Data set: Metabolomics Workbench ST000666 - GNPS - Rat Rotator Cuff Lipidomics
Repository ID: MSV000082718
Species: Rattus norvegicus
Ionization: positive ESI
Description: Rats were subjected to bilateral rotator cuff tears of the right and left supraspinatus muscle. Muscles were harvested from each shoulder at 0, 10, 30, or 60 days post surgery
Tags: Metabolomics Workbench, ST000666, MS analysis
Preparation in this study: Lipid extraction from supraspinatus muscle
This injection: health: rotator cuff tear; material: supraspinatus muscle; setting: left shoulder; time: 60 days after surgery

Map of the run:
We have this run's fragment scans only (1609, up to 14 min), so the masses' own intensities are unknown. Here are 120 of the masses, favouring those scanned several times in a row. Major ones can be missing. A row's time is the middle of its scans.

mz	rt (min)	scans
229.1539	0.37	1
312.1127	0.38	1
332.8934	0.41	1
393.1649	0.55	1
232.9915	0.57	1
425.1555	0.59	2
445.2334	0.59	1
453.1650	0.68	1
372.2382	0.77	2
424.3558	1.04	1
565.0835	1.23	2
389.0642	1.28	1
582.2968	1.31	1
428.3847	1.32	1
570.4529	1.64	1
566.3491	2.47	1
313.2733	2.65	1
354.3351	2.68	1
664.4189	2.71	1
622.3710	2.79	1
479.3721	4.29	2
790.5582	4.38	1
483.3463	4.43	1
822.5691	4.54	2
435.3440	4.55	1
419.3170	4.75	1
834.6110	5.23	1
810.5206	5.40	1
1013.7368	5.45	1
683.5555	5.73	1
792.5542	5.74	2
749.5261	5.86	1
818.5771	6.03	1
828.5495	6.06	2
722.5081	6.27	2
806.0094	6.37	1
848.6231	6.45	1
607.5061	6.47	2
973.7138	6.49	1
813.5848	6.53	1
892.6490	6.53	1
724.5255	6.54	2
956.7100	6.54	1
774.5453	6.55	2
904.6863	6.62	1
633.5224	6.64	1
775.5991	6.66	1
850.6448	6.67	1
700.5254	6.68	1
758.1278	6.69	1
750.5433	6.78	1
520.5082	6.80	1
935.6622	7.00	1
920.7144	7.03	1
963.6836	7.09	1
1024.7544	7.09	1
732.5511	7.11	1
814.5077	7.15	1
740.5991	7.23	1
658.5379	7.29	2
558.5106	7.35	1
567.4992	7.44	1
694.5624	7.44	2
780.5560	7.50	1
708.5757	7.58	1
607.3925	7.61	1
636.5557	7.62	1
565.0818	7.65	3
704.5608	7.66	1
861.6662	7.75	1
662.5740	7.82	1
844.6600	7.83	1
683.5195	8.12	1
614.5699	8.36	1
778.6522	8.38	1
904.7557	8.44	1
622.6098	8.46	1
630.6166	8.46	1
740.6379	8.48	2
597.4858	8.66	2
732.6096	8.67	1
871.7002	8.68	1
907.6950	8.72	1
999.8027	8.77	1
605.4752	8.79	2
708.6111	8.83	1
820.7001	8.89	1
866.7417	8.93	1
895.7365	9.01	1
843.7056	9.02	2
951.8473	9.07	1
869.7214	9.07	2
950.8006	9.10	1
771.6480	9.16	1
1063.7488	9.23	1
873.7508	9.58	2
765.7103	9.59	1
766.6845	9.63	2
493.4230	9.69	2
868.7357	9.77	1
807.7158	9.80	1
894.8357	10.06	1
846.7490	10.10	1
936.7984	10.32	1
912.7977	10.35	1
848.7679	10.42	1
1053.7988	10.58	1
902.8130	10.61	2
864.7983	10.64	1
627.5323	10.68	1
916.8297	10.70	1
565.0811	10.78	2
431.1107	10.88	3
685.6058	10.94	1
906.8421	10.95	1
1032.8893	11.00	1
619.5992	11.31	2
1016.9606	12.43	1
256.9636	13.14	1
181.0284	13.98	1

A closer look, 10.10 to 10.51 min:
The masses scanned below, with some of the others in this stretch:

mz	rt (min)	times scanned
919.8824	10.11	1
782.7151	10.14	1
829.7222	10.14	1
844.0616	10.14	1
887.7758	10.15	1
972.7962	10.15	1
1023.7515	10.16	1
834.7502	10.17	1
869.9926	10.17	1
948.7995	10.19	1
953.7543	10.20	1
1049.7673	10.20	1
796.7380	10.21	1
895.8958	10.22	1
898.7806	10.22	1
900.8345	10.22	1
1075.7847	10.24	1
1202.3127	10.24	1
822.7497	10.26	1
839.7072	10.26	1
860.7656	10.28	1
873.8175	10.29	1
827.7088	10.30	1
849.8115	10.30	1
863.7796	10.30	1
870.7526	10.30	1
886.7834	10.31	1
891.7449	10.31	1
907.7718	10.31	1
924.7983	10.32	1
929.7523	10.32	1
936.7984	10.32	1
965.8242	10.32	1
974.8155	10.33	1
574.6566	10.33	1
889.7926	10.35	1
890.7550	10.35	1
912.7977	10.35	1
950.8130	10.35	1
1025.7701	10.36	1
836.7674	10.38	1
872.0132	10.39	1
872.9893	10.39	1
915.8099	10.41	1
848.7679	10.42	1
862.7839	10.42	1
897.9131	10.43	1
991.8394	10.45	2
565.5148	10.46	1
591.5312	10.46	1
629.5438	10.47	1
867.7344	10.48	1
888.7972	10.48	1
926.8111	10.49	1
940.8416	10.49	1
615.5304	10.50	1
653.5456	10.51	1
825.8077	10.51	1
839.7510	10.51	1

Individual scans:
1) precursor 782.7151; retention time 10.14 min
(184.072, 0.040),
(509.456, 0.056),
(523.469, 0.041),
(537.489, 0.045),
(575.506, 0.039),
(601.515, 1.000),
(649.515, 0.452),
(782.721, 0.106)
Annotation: Tentative composition C48H96NO6+. A better scan would help confirm this. Much of the strong signal is not assigned to this ion.

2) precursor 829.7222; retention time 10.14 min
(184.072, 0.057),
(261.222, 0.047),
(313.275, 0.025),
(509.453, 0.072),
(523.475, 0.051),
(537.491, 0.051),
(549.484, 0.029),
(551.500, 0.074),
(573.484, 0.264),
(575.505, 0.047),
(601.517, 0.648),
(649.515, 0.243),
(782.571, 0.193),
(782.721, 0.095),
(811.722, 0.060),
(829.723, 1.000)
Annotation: Likely formula C53H96O6 ([M+H]+, ion C53H97O6+). Confidence 0.76. Class: Glycerolipids.
Annotated peaks:
261.222 = C18H29O+
509.453 = C32H61O4+
523.475 = C33H63O4+
537.491 = C34H65O4+
549.484 = C35H65O4+
551.500 = C35H67O4+
573.484 = C37H65O4+
575.505 = C37H67O4+
601.517 = C39H69O4+
811.722 = C53H95O5+ (loss of H2O)
829.723 = C53H97O6+ (precursor)

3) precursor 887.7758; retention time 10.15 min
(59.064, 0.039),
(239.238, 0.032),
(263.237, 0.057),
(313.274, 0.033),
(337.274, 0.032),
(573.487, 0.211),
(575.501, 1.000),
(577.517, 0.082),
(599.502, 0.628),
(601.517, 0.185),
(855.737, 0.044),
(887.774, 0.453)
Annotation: The ion is C55H103N2O6+. Another ion of the same compound would help confirm this. Confidence 0.92.
Annotated peaks:
263.237 = C18H31O+
887.774 = C55H103N2O6+ (precursor)

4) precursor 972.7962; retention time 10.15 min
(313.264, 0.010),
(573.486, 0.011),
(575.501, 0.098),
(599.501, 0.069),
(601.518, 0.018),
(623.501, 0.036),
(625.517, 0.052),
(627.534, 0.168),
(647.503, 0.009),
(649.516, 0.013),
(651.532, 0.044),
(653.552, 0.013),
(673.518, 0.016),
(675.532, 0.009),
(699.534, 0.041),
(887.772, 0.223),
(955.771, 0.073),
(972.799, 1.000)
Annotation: The ion is C63H106NO6+. Confidence 1.00. Class: Glycerolipids.
Annotated peaks:
573.486 = C37H65O4+
575.501 = C37H67O4+
599.501 = C39H67O4+
601.518 = C39H69O4+
623.501 = C41H67O4+
625.517 = C41H69O4+
627.534 = C41H71O4+
647.503 = C43H67O4+
649.516 = C43H69O4+
651.532 = C43H71O4+
653.552 = C43H73O4+
673.518 = C45H69O4+
675.532 = C45H71O4+
699.534 = C47H71O4+
955.771 = C63H103O6+ (loss of NH3)
972.799 = C63H106NO6+ (precursor)

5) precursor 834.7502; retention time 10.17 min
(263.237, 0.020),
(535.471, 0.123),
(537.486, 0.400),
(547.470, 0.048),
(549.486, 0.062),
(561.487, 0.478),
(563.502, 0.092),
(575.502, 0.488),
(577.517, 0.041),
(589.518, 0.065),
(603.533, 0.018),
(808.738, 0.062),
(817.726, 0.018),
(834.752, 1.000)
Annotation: [M+NH4]+ of TG 49:2, C52H96O6 (rule-based lipid annotation).
Annotated peaks:
263.237 = C18H31O+
535.471 = C34H63O4+
537.486 = C34H65O4+
547.470 = C35H63O4+
549.486 = C35H65O4+
561.487 = C36H65O4+
563.502 = C36H67O4+
575.502 = C37H67O4+
577.517 = C37H69O4+
589.518 = C38H69O4+
808.738 = C50H98NO6+ (loss of C2H2)
834.752 = C52H100NO6+ (precursor)

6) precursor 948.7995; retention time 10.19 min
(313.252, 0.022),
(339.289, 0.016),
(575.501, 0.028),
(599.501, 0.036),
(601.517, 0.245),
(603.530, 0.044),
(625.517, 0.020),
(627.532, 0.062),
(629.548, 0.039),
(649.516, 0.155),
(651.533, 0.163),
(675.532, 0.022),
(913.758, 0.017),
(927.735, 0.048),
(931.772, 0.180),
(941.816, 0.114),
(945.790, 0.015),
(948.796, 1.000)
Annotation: triacylglycerol; TG 58:8; C61H102O6; [M+NH4]+. Only the total of carbons and double bonds is known.
Annotated peaks:
313.252 = C22H33O+
339.289 = C21H39O3+
575.501 = C37H67O4+
599.501 = C39H67O4+
601.517 = C39H69O4+
625.517 = C41H69O4+
627.532 = C41H71O4+
629.548 = C41H73O4+
649.516 = C43H69O4+
651.533 = C43H71O4+
675.532 = C45H71O4+
913.758 = C61H101O5+ (loss of H2O + NH3)
931.772 = C61H103O6+ (loss of NH3)
948.796 = C61H106NO6+ (precursor)

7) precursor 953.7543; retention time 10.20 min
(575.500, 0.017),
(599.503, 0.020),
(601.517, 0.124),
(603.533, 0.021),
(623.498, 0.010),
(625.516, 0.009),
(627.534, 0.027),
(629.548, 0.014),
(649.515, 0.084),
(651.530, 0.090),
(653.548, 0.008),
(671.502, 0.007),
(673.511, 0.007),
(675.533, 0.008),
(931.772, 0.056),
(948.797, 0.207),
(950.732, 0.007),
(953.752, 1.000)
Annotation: Appears at about the same time as scan 6, and together they fit one molecule, C61H102O6, as [M+NH4]+ there and [M+Na]+ here. So this ion is probably C61H102NaO6+.
Annotated peaks:
623.498 = C39H68NaO4+
953.752 = C61H102NaO6+ (precursor)

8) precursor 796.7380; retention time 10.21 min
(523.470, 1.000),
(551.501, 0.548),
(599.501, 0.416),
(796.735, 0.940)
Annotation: Lipid: TG 46:0 (C49H94O6, [M+NH4]+).
Annotated peaks:
523.470 = C33H63O4+
551.501 = C35H67O4+
796.735 = C49H98NO6+ (precursor)

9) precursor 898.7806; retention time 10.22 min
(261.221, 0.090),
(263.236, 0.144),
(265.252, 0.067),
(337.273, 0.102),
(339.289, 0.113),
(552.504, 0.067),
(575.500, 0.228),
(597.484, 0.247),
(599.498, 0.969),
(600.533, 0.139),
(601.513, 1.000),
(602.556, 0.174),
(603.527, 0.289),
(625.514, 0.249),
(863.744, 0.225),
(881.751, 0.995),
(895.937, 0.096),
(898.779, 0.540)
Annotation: The ion is C57H104NO6+.

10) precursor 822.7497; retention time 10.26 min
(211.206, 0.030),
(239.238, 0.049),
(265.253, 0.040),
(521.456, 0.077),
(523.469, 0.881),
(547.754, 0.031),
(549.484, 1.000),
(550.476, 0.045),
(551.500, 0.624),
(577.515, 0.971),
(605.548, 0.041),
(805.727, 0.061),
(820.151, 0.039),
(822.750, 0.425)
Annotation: Lipid: TG 48:1 (C51H96O6, [M+NH4]+).
Annotated peaks:
239.238 = C16H31O+
265.253 = C18H33O+
521.456 = C33H61O4+
523.469 = C33H63O4+
549.484 = C35H65O4+
551.500 = C35H67O4+
577.515 = C37H69O4+
605.548 = C39H73O4+
805.727 = C51H97O6+ (loss of NH3)
822.750 = C51H100NO6+ (precursor)

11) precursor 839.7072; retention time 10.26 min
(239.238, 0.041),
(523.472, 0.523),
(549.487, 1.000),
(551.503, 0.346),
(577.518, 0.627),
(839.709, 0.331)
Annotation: Tentative composition C52H96NaO6+.
Annotated peaks:
239.238 = C16H31O+
839.709 = C52H96NaO6+ (precursor)

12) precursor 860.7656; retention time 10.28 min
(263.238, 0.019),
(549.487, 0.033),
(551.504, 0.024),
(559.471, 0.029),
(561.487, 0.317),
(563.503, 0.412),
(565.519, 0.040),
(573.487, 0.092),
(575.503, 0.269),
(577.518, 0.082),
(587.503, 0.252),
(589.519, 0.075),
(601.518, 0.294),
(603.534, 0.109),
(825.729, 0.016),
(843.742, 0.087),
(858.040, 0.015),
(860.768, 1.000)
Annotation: triacylglycerol; TG 51:3; C54H98O6; [M+NH4]+. Sum composition; the individual chains are not resolved.
Annotated peaks:
263.238 = C18H31O+
549.487 = C35H65O4+
551.504 = C35H67O4+
559.471 = C36H63O4+
561.487 = C36H65O4+
563.503 = C36H67O4+
565.519 = C36H69O4+
573.487 = C37H65O4+
575.503 = C37H67O4+
577.518 = C37H69O4+
587.503 = C38H67O4+
589.519 = C38H69O4+
601.518 = C39H69O4+
603.534 = C39H71O4+
843.742 = C54H99O6+ (loss of NH3)
860.768 = C54H102NO6+ (precursor)

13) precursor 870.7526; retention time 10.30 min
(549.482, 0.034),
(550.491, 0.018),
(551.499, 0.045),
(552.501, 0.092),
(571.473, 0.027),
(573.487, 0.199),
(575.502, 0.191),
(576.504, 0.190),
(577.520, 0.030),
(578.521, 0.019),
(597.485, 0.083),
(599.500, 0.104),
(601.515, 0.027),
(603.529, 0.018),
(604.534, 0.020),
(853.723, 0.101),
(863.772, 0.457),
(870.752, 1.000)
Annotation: The ion is C55H100NO6+. Confidence 0.97. Class: Glycerolipids.
Annotated peaks:
551.499 = C35H67O4+
552.501 = C34H66NO4+
571.473 = C37H63O4+
573.487 = C37H65O4+
575.502 = C37H67O4+
577.520 = C37H69O4+
597.485 = C39H65O4+
599.500 = C39H67O4+
601.515 = C39H69O4+
604.534 = C38H70NO4+
853.723 = C55H97O6+ (loss of NH3)
870.752 = C55H100NO6+ (precursor)

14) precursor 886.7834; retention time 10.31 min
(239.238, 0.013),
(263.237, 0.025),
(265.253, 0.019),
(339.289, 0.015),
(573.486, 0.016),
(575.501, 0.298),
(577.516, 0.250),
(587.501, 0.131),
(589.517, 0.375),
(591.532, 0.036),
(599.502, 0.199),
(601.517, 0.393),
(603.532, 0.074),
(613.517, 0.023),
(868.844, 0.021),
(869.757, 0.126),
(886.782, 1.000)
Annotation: triacylglycerol; TG 53:4; C56H100O6; [M+NH4]+.
Annotated peaks:
263.237 = C18H31O+
265.253 = C18H33O+
573.486 = C37H65O4+
575.501 = C37H67O4+
577.516 = C37H69O4+
587.501 = C38H67O4+
589.517 = C38H69O4+
591.532 = C38H71O4+
599.502 = C39H67O4+
601.517 = C39H69O4+
603.532 = C39H71O4+
613.517 = C40H69O4+
869.757 = C56H101O6+ (loss of NH3)
886.782 = C56H104NO6+ (precursor)

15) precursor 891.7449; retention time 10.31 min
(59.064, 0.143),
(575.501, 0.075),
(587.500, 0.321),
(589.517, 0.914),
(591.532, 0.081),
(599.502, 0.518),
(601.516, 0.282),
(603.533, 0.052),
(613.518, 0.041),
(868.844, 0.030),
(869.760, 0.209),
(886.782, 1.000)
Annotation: Elutes with scan 14, and together they fit one molecule, C56H100O6, as [M+NH4]+ there and [M+Na]+ here. That would make the ion C56H100NaO6+.

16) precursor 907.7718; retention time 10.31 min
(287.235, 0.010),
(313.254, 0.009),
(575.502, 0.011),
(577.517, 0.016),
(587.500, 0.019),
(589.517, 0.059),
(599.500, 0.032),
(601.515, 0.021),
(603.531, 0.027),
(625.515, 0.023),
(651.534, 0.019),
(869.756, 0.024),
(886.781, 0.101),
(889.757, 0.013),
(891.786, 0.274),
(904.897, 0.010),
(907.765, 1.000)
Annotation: Tentative composition C57H104NaO6+.

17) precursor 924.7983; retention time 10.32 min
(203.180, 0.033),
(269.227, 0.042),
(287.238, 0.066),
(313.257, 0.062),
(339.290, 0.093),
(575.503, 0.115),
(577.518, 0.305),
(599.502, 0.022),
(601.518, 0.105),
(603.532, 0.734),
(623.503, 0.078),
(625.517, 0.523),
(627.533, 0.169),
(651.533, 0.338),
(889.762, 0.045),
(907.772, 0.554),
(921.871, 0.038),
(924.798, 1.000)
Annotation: Lipid: TG 56:6 (C59H102O6, [M+NH4]+).
Annotated peaks:
203.180 = C15H23+
269.227 = C20H29+
287.238 = C20H31O+
339.290 = C21H39O3+
575.503 = C37H67O4+
577.518 = C37H69O4+
601.518 = C39H69O4+
603.532 = C39H71O4+
623.503 = C41H67O4+
625.517 = C41H69O4+
627.533 = C41H71O4+
651.533 = C43H71O4+
889.762 = C59H101O5+ (loss of H2O + NH3)
907.772 = C59H103O6+ (loss of NH3)
924.798 = C59H106NO6+ (precursor)

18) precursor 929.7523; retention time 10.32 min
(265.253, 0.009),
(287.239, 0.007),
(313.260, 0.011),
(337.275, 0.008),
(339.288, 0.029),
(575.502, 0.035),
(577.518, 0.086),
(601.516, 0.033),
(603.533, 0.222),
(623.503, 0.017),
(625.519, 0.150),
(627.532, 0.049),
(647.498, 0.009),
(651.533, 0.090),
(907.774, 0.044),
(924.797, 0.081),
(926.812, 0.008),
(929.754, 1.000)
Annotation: Elutes with scan 17, and the two masses fit one molecule, C59H102O6, as [M+NH4]+ there and [M+Na]+ here. So this ion is probably C59H102NaO6+.
Annotated peaks:
265.253 = C18H33O+
929.754 = C59H102NaO6+ (precursor)

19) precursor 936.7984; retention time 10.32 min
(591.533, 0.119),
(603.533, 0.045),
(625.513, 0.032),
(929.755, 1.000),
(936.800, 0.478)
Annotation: The ion is C60H106NO6+. Much of the strong signal is not assigned to this ion.

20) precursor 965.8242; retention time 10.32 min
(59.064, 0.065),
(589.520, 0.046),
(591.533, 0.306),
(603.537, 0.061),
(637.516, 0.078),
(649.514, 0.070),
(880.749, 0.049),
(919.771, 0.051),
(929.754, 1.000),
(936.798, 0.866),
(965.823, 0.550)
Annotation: The ion is C61H109N2O6+. Another ion of the same compound would help confirm this. Confidence 0.93.
Annotated peaks:
603.537 = C39H71O4+
880.749 = C60H98NO3+
919.771 = C60H103O6+ (loss of CH6N2)
936.798 = C60H106NO6+ (loss of CH3N)
965.823 = C61H109N2O6+ (precursor)

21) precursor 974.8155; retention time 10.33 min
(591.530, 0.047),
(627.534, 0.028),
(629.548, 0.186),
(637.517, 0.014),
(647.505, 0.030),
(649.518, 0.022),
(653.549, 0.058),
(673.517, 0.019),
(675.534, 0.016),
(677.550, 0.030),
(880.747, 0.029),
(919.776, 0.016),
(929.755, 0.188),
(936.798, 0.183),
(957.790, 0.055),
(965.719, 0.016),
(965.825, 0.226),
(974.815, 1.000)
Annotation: The ion is C63H108NO6+. Confidence 0.96. Class: Glycerolipids.
Annotated peaks:
627.534 = C41H71O4+
629.548 = C41H73O4+
637.517 = C42H69O4+
647.505 = C43H67O4+
649.518 = C43H69O4+
653.549 = C43H73O4+
673.517 = C45H69O4+
675.534 = C45H71O4+
677.550 = C45H73O4+
919.776 = C60H103O6+ (loss of C3H5N)
929.755 = C61H101O6+ (loss of C2H7N)
936.798 = C60H106NO6+ (loss of C3H2)
957.790 = C63H105O6+ (loss of NH3)
974.815 = C63H108NO6+ (precursor)

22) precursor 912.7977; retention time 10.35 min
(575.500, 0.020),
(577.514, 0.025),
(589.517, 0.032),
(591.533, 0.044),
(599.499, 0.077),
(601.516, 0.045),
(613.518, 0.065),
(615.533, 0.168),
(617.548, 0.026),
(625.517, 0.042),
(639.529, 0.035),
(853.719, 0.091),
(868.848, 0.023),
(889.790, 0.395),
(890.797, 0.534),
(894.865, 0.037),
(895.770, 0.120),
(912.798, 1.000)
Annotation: Lipid: TG 55:5 (C58H102O6, [M+NH4]+).
Annotated peaks:
589.517 = C38H69O4+
591.533 = C38H71O4+
599.499 = C39H67O4+
601.516 = C39H69O4+
613.518 = C40H69O4+
615.533 = C40H71O4+
617.548 = C40H73O4+
625.517 = C41H69O4+
895.770 = C58H103O6+ (loss of NH3)
912.798 = C58H106NO6+ (precursor)

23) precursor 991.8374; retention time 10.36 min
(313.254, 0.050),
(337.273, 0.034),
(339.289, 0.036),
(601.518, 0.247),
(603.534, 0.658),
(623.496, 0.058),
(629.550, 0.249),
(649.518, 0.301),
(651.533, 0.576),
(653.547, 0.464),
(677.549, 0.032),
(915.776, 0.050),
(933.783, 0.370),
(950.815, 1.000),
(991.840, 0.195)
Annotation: Tentative composition C63H111N2O6+. Another ion of the same compound would help confirm this. Confidence 0.88.
Annotated peaks:
313.254 = C22H33O+
623.496 = C36H67N2O6+
915.776 = C61H103O5+ (loss of C2H8N2O)
950.815 = C61H108NO6+ (loss of C2H3N)
991.840 = C63H111N2O6+ (precursor)

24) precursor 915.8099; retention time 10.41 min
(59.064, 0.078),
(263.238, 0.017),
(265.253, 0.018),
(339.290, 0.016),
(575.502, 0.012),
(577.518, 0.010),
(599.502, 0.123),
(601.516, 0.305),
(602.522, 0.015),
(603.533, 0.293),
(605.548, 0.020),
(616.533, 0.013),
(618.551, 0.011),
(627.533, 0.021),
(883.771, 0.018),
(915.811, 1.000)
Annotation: Tentative composition C58H108NO6+.

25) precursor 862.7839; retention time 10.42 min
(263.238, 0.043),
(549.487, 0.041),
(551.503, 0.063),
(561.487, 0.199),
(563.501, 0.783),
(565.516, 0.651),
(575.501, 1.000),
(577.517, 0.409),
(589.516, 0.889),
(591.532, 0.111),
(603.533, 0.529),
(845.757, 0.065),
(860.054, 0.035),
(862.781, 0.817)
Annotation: triacylglycerol; TG 51:2; C54H100O6; [M+NH4]+.
Annotated peaks:
263.238 = C18H31O+
549.487 = C35H65O4+
551.503 = C35H67O4+
561.487 = C36H65O4+
563.501 = C36H67O4+
565.516 = C36H69O4+
575.501 = C37H67O4+
577.517 = C37H69O4+
589.516 = C38H69O4+
591.532 = C38H71O4+
603.533 = C39H71O4+
845.757 = C54H101O6+ (loss of NH3)
862.781 = C54H104NO6+ (precursor)

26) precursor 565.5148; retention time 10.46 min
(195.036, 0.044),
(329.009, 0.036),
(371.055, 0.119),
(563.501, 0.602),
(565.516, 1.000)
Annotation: Candidate ion formulas, none certain: C36H69O4+ 0.25.

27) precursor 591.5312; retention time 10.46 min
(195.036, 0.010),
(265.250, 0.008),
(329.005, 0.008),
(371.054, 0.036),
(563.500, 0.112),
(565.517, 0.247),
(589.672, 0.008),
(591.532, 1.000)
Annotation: Candidate ion formulas, none certain: C38H71O4+ 0.62. If right, neutral C38H70O4, [M+H]+. Under C38H71O4+: fragments: 565.517 C36H69O4+, 563.500 C36H67O4+. Neutral losses: C2H4 to 563.500.

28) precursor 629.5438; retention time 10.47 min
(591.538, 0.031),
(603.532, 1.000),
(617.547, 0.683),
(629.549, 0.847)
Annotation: Candidate ion formulas, none certain: C41H73O4+ 0.17.

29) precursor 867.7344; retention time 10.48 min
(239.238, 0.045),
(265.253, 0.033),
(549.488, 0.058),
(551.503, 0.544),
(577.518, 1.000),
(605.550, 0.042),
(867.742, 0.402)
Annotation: Elutes with scan 25, and the two masses fit one molecule, C54H100O6, as [M+NH4]+ there and [M+Na]+ here. Without that clue: Tentative composition C56H99O6+. A better scan would help confirm this. Confidence 0.57.
Annotated peaks:
239.238 = C16H31O+
549.488 = C35H65O4+
551.503 = C35H67O4+
577.518 = C37H69O4+
605.550 = C39H73O4+
867.742 = C56H99O6+ (precursor)

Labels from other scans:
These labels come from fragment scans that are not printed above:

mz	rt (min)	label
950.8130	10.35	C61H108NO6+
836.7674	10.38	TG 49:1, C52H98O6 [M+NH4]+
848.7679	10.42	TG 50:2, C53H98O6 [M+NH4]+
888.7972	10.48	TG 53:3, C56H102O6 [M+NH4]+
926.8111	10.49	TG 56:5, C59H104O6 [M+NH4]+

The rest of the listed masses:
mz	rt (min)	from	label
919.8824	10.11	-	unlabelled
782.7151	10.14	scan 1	tentatively C48H96NO6+ (the spectrum may be mixed)
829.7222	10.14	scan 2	probably C53H96O6 [M+H]+
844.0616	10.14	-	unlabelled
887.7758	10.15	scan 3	probably C55H103N2O6+
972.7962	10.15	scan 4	C63H106NO6+
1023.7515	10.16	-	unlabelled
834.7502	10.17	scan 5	TG 49:2, C52H96O6 [M+NH4]+
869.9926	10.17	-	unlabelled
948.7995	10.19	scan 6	TG 58:8, C61H102O6 [M+NH4]+
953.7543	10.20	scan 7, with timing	probably [M+Na]+ of the molecule that gives 948.7995 (TG 58:8)
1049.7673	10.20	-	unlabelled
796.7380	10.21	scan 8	TG 46:0, C49H94O6 [M+NH4]+
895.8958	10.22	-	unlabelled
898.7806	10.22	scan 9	probably C57H104NO6+
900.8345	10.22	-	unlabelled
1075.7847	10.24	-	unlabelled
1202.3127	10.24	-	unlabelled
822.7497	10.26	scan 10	TG 48:1, C51H96O6 [M+NH4]+
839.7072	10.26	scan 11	tentatively C52H96NaO6+
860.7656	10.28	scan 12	TG 51:3, C54H98O6 [M+NH4]+
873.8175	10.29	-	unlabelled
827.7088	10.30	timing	probably [M+Na]+ of the molecule that gives 822.7497 (TG 48:1)
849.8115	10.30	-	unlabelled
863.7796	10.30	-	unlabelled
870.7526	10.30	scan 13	C55H100NO6+
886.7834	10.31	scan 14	TG 53:4, C56H100O6 [M+NH4]+
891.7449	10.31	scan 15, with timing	probably [M+Na]+ of the molecule that gives 886.7834 (TG 53:4)
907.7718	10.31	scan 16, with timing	tentatively C57H104NaO6+, though it may just be [M+H]+ of the molecule that gives 924.7983 (TG 56:6)
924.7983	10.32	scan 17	TG 56:6, C59H102O6 [M+NH4]+
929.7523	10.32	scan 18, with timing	probably [M+Na]+ of the molecule that gives 924.7983 (TG 56:6)
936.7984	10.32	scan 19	probably C60H106NO6+ (the spectrum may be mixed)
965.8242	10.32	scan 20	probably C61H109N2O6+
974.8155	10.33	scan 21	C63H108NO6+
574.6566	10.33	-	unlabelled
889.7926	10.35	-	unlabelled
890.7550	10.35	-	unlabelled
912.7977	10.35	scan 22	TG 55:5, C58H102O6 [M+NH4]+
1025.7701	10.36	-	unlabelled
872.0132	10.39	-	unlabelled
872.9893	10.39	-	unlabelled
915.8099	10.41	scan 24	perhaps an isotope peak of C58H108NO6+
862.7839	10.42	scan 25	TG 51:2, C54H100O6 [M+NH4]+
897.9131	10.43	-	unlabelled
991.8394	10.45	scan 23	tentatively C63H111N2O6+
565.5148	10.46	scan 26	unlabelled
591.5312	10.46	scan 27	unlabelled
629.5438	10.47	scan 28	unlabelled
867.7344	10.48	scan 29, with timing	tentatively C56H99O6+, though it may just be [M+Na]+ of the molecule that gives 862.7839 (TG 51:2)
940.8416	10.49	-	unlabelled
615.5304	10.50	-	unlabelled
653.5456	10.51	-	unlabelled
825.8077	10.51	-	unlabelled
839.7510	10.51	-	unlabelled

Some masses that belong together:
- At 10.19 min, 2 masses probably come from one molecule, TG 58:8 (C61H102O6): 948.7995 [M+NH4]+ and 953.7543 [M+Na]+.
- At 10.26 min, 2 masses probably come from one molecule, TG 48:1 (C51H96O6): 822.7497 [M+NH4]+ and 827.7088 [M+Na]+.
- At 10.31 min, 2 masses probably come from one molecule, TG 53:4 (C56H100O6): 886.7834 [M+NH4]+ and 891.7449 [M+Na]+.
- At 10.32 min, 2 masses probably come from one molecule, TG 56:6 (C59H102O6): 924.7983 [M+NH4]+ and 929.7523 [M+Na]+.